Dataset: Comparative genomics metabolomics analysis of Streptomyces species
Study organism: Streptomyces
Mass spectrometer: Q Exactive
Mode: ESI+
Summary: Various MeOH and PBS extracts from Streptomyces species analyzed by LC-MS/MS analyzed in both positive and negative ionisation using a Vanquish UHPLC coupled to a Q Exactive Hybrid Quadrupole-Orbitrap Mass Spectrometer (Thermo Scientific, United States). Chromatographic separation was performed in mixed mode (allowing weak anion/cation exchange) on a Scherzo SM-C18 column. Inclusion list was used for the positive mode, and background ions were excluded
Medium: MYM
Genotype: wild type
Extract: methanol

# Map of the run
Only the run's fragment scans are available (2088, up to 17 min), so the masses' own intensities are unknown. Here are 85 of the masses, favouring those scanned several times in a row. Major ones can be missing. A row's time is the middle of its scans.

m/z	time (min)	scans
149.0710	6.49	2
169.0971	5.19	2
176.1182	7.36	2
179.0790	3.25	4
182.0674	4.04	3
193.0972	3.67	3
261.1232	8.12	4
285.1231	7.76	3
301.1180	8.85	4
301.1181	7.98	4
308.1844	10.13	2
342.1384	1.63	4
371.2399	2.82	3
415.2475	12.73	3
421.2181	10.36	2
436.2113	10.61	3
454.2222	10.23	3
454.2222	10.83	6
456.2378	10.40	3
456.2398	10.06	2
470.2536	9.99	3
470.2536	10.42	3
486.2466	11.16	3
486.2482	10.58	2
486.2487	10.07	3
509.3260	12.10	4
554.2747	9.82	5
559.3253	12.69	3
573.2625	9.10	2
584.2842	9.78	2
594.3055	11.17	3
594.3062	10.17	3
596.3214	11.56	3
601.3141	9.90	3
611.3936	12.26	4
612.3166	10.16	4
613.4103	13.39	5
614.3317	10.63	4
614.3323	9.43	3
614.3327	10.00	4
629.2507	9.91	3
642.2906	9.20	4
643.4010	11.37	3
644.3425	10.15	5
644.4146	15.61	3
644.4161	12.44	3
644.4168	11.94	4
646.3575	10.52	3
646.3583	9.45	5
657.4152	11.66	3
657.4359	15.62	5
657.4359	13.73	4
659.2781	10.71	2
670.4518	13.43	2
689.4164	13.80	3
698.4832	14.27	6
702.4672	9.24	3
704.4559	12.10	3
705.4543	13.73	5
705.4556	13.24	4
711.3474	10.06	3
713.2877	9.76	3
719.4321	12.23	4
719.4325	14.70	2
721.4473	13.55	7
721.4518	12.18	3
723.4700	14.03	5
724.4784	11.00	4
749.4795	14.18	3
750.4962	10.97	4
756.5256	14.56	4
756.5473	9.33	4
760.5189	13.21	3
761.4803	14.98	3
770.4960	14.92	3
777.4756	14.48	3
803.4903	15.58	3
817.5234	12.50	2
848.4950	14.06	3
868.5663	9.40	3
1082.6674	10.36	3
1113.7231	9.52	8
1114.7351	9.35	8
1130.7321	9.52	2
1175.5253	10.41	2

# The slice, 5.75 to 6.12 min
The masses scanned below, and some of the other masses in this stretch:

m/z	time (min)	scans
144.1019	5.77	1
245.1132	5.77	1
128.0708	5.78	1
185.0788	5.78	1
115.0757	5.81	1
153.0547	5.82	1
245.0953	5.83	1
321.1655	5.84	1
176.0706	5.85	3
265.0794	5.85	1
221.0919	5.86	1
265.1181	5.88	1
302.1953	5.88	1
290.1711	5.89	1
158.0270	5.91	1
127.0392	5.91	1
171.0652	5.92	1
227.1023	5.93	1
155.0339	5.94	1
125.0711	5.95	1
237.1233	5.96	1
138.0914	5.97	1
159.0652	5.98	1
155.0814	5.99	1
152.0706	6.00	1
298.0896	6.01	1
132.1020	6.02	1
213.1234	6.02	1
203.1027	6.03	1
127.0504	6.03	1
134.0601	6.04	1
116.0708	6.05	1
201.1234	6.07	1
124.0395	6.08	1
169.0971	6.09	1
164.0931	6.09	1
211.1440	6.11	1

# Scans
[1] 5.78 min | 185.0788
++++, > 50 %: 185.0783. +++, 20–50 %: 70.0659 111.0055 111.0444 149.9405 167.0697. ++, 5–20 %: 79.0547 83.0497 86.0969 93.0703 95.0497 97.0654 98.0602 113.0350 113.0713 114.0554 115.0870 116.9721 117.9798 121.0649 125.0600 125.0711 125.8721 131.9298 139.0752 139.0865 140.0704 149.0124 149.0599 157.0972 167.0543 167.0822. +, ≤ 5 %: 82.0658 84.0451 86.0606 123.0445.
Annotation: Precursor loses H2O to 167.0697. Small ions: 139.0865 C7H11N2O+, 125.0711 C6H9N2O+, 115.0870 C5H11N2O+, 114.0554 C5H8NO2+, 113.0713 C5H9N2O+, 113.0350 C4H5N2O2+, 111.0444 C6H7O2+, 82.0658 C5H8N+.

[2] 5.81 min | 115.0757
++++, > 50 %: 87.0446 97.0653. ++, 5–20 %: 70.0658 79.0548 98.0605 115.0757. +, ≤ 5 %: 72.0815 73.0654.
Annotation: Precursor loses H2O to 97.0653, C2H4 to 87.0446, 2 H2O to 79.0548. Small ions: 97.0653 C6H9O+, 87.0446 C4H7O2+, 70.0658 C4H8N+.

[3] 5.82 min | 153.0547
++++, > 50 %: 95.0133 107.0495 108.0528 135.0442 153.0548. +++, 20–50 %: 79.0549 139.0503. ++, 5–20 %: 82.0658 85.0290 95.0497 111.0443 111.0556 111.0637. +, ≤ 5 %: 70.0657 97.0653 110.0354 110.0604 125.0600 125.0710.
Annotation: Composition C8H9O3+; not identified further. (p = 1.00).
Fragment ions:
- 153.0548: C8H9O3+ (precursor)
- 135.0442: C8H7O2+ (H2O lost)
- 111.0443: C6H7O2+ (C2H2O lost)
- 107.0495: C7H7O+ (CH2O2 lost)
- 97.0653: C6H9O+ (C2O2 lost)
- 95.0497: C6H7O+ (C2H2O2 lost)
- 95.0133: C5H3O2+ (C3H6O lost)
- 85.0290: C4H5O2+ (C4H4O lost)
- 79.0549: C6H7+ (C2H2O3 lost)

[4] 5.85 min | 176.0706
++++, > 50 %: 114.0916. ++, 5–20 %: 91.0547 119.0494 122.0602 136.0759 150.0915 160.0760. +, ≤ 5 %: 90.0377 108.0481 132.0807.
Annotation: Composition C10H10NO2+; not identified further. A better scan would help confirm this. Much of the strong signal is not assigned to this ion.

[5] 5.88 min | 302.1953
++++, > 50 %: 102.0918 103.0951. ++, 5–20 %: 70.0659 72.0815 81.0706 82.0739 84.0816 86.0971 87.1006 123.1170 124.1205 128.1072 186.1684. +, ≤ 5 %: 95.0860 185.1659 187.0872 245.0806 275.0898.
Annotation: [M+H]+ of C15H27NO5; best candidate, uncertain: CC1(C)CC(OC(=O)CCC(=O)O)CC(C)(C)N1CCO. (p = 0.61).
Ranked candidates for C15H27NO5 [M+H]+:
- CC1(C)CC(OC(=O)CCC(=O)O)CC(C)(C)N1CCO 0.61
- CC1(C)CC(O)CC(C)(C)N1CCOC(=O)CCC(=O)O 0.05
- CCON1C(C)(C)CC(OC(=O)CCC(=O)O)CC1(C)C 0.04
- CC(O)N1C(C)(C)CC(OC(=O)CCC(=O)O)CC1(C)C 0.03
- not listed 0.27
Fragment ions:
- 128.1072: C7H14NO+
- 123.1170: C9H15+
- 102.0918: C5H12NO+
- 95.0860: C7H11+
- 86.0971: C5H12N+
- 84.0816: C5H10N+
- 81.0706: C6H9+
- 72.0815: C4H10N+
- 70.0659: C4H8N+

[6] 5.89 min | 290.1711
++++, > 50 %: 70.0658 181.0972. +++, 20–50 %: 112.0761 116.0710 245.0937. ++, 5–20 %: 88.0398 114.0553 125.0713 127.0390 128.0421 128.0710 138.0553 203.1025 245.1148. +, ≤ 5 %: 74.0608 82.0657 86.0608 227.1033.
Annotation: Ion formula probably C12H24N3O5+. (p = 0.71).
Fragment ions:
- 227.1033: C10H15N2O4+
- 203.1025: C8H15N2O4+ (C4H9NO lost)
- 181.0972: C9H13N2O2+
- 138.0553: C7H8NO2+
- 128.0710: C6H10NO2+
- 127.0390: C6H7O3+
- 125.0713: C6H9N2O+
- 116.0710: C5H10NO2+
- 114.0553: C5H8NO2+
- 112.0761: C6H10NO+
- 88.0398: C3H6NO2+
- 86.0608: C4H8NO+
- 82.0657: C5H8N+
- 74.0608: C3H8NO+
- 70.0658: C4H8N+

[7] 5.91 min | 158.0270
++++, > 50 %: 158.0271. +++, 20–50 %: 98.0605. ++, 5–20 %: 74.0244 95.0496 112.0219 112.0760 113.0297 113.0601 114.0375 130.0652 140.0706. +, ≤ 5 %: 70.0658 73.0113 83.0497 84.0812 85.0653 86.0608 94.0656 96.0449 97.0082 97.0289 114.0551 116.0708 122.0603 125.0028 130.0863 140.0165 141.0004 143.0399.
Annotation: Ion formula probably C6H8NO2S+. (p = 0.66).
Ranked candidates for C6H7NO2S [M+H]+:
- Cc1ncsc1CC(=O)O 0.21
- not listed 0.79
Fragment ions:
- 158.0271: C6H8NO2S+ (precursor)
- 140.0165: C6H6NOS+ (H2O lost)
- 114.0375: C5H8NS+ (CO2 lost)
- 112.0219: C5H6NS+ (CH2O2 lost)
- 98.0605: C5H8NO+ (COS lost)
- 97.0289: C5H5O2+ (CH3NS lost)
- 95.0496: C6H7O+ (HNOS lost)
- 94.0656: C6H8N+ (O2S lost)
- 86.0608: C4H8NO+ (C2OS lost)
- 74.0244: C2H4NO2+ (C4H4S lost)
- 70.0658: C4H8N+ (C2O2S lost)

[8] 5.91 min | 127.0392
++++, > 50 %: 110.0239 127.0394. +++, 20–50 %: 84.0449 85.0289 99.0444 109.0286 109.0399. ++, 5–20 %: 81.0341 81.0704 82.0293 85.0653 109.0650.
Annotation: Composition C6H7O3+; not identified further.

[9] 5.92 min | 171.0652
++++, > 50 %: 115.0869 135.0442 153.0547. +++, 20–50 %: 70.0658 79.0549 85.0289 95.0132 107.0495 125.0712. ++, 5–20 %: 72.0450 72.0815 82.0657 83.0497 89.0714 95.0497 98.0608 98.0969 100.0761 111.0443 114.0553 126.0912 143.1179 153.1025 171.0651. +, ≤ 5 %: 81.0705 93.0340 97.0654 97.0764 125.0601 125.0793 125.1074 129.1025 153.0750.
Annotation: Precursor loses H2O to 153.0547, 2 H2O to 135.0442, C2H4O2 to 111.0443, CH2O2 + H2O to 107.0495. Small ions: 153.0547 C8H9O3+, 125.0712 C6H9N2O+, 114.0553 C5H8NO2+, 111.0443 C6H7O2+, 107.0495 C7H7O+, 98.0608 C5H8NO+, 95.0497 C6H7O+, 95.0132 C5H3O2+, 89.0714 C3H9N2O+, 85.0289 C4H5O2+, 83.0497 C5H7O+, 79.0549 C6H7+.

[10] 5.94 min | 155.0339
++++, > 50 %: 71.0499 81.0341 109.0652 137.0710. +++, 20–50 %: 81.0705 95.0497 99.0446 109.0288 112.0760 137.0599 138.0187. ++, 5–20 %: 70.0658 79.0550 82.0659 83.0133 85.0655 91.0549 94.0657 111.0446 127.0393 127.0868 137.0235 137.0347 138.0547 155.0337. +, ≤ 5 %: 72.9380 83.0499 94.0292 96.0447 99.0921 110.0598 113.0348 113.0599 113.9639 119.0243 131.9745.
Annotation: Precursor loses CO to 127.0393, CH2O2 to 109.0288, C2H2O3 to 81.0341. Small ions: 127.0393 C6H7O3+, 111.0446 C6H7O2+, 109.0288 C6H5O2+, 99.0446 C5H7O2+, 95.0497 C6H7O+, 83.0133 C4H3O2+, 81.0341 C5H5O+.

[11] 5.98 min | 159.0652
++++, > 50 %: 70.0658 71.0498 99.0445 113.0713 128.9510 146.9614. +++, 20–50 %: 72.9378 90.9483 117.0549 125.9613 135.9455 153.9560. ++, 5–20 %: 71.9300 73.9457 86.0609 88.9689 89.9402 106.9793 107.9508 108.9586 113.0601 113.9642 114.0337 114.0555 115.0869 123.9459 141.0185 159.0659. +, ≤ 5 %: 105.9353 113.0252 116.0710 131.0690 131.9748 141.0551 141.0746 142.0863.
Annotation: Precursor loses C2H2O to 117.0549, CH2O2 to 113.0601, C2H4O2 to 99.0445. Small ions: 117.0549 C5H9O3+, 114.0555 C5H8NO2+, 113.0713 C5H9N2O+, 113.0601 C6H9O2+, 99.0445 C5H7O2+, 71.0498 C4H7O+.

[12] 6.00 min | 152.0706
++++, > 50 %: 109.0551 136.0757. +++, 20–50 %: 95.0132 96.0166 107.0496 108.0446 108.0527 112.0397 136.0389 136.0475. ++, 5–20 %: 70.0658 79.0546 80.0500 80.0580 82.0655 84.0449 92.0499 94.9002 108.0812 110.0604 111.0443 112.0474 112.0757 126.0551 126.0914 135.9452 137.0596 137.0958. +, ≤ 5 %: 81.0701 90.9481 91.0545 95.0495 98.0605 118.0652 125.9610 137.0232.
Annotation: Composition C8H10NO2+; not identified further.

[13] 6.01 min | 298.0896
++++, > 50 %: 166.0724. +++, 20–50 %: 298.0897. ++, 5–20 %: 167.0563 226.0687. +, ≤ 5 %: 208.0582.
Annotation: Ion formula probably C11H17NNaO7+. A better scan would help confirm this.

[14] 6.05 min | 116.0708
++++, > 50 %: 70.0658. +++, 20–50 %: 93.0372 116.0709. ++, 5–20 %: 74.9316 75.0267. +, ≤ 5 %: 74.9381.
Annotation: Likely Proline, O=C(O)C1CCCN1 or a close isomer (C5H9NO2, [M+H]+). (p = 0.84).
Ranked candidates for C5H9NO2 [M+H]+:
- Proline, O=C(O)C1CCCN1 0.23
- not listed 0.77
Fragment ions:
- 116.0709: C5H10NO2+ (precursor)
- 70.0658: C4H8N+ (CH2O2 lost)

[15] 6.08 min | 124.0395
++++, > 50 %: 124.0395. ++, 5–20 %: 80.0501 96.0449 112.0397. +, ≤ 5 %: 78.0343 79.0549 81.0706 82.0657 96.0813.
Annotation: Ion C6H6NO2+, likely [M+H]+ of C6H5NO2; structure open. (p = 0.78).
Fragment ions:
- 124.0395: C6H6NO2+ (precursor)
- 96.0449: C5H6NO+ (CO lost)
- 80.0501: C5H6N+ (CO2 lost)
- 78.0343: C5H4N+ (CH2O2 lost)

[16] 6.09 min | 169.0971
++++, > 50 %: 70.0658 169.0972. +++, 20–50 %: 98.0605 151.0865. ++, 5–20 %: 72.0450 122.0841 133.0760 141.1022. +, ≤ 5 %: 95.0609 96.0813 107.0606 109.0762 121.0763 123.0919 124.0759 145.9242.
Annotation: [M+H]+ of C8H12N2O2; best candidate, uncertain: Cyclo(-Ala-Pro), CC1N=C(O)C2CCCN2C1=O. (p = 0.66).
Ranked candidates for C8H12N2O2 [M+H]+:
- Cyclo(-Ala-Pro), CC1N=C(O)C2CCCN2C1=O 0.66
- N-prop-2-enoylpyrrolidine-2-carboxamide, C=CC(=O)NC(=O)C1CCCN1 0.04
- not listed 0.30
Fragment ions:
- 169.0972: C8H13N2O2+ (precursor)
- 151.0865: C8H11N2O+ (H2O lost)
- 141.1022: C7H13N2O+ (CO lost)
- 133.0760: C8H9N2+ (2 H2O lost)
- 121.0763: C7H9N2+ (CH4O2 lost)
- 98.0605: C5H8NO+ (C3H5NO lost)
- 96.0813: C6H10N+ (C2H3NO2 lost)
- 95.0609: C5H7N2+ (C3H6O2 lost)
- 72.0450: C3H6NO+ (C5H7NO lost)
- 70.0658: C4H8N+ (C4H5NO2 lost)

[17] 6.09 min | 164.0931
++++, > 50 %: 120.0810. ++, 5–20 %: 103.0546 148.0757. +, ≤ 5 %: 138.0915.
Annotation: Small ions: 120.0810 C8H10N+, 103.0546 C8H7+.

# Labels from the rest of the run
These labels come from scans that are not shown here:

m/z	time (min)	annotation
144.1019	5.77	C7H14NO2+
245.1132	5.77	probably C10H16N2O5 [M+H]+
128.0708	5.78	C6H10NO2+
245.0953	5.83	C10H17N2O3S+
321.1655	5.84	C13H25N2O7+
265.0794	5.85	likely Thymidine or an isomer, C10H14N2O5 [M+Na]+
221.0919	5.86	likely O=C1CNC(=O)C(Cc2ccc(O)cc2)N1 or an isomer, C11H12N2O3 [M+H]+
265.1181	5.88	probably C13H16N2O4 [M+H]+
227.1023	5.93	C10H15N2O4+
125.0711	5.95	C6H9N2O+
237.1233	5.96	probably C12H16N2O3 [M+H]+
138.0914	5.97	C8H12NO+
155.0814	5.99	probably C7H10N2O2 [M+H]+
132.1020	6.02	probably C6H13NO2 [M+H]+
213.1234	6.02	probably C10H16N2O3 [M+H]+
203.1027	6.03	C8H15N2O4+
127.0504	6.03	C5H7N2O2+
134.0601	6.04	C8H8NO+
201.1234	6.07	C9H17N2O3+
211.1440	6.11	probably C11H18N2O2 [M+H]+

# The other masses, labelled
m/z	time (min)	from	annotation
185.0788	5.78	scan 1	unlabelled
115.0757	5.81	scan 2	unlabelled
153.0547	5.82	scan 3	C8H9O3+
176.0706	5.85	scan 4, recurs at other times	probably C10H10NO2+ (the spectrum may be mixed) (perhaps background, or a peak's tail)
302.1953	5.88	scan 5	tentatively CC1(C)CC(OC(=O)CCC(=O)O)CC(C)(C)N1CCO, C15H27NO5 [M+H]+, usually a lab contaminant
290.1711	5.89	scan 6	tentatively C12H24N3O5+
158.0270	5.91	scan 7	tentatively C6H8NO2S+
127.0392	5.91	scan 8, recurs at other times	probably C6H7O3+ (perhaps background, or a peak's tail)
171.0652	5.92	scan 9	unlabelled
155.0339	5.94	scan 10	unlabelled
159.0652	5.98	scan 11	unlabelled
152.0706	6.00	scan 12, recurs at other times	probably C8H10NO2+ (perhaps background, or a peak's tail)
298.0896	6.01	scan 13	tentatively C11H17NNaO7+
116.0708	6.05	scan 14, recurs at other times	likely Proline or an isomer, C5H9NO2 [M+H]+ (perhaps background, or a peak's tail)
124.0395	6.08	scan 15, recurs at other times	probably C6H5NO2 [M+H]+ (perhaps background, or a peak's tail)
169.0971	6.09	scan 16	tentatively Cyclo(-Ala-Pro), C8H12N2O2 [M+H]+
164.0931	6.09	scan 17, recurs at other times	unlabelled (perhaps background, or a peak's tail)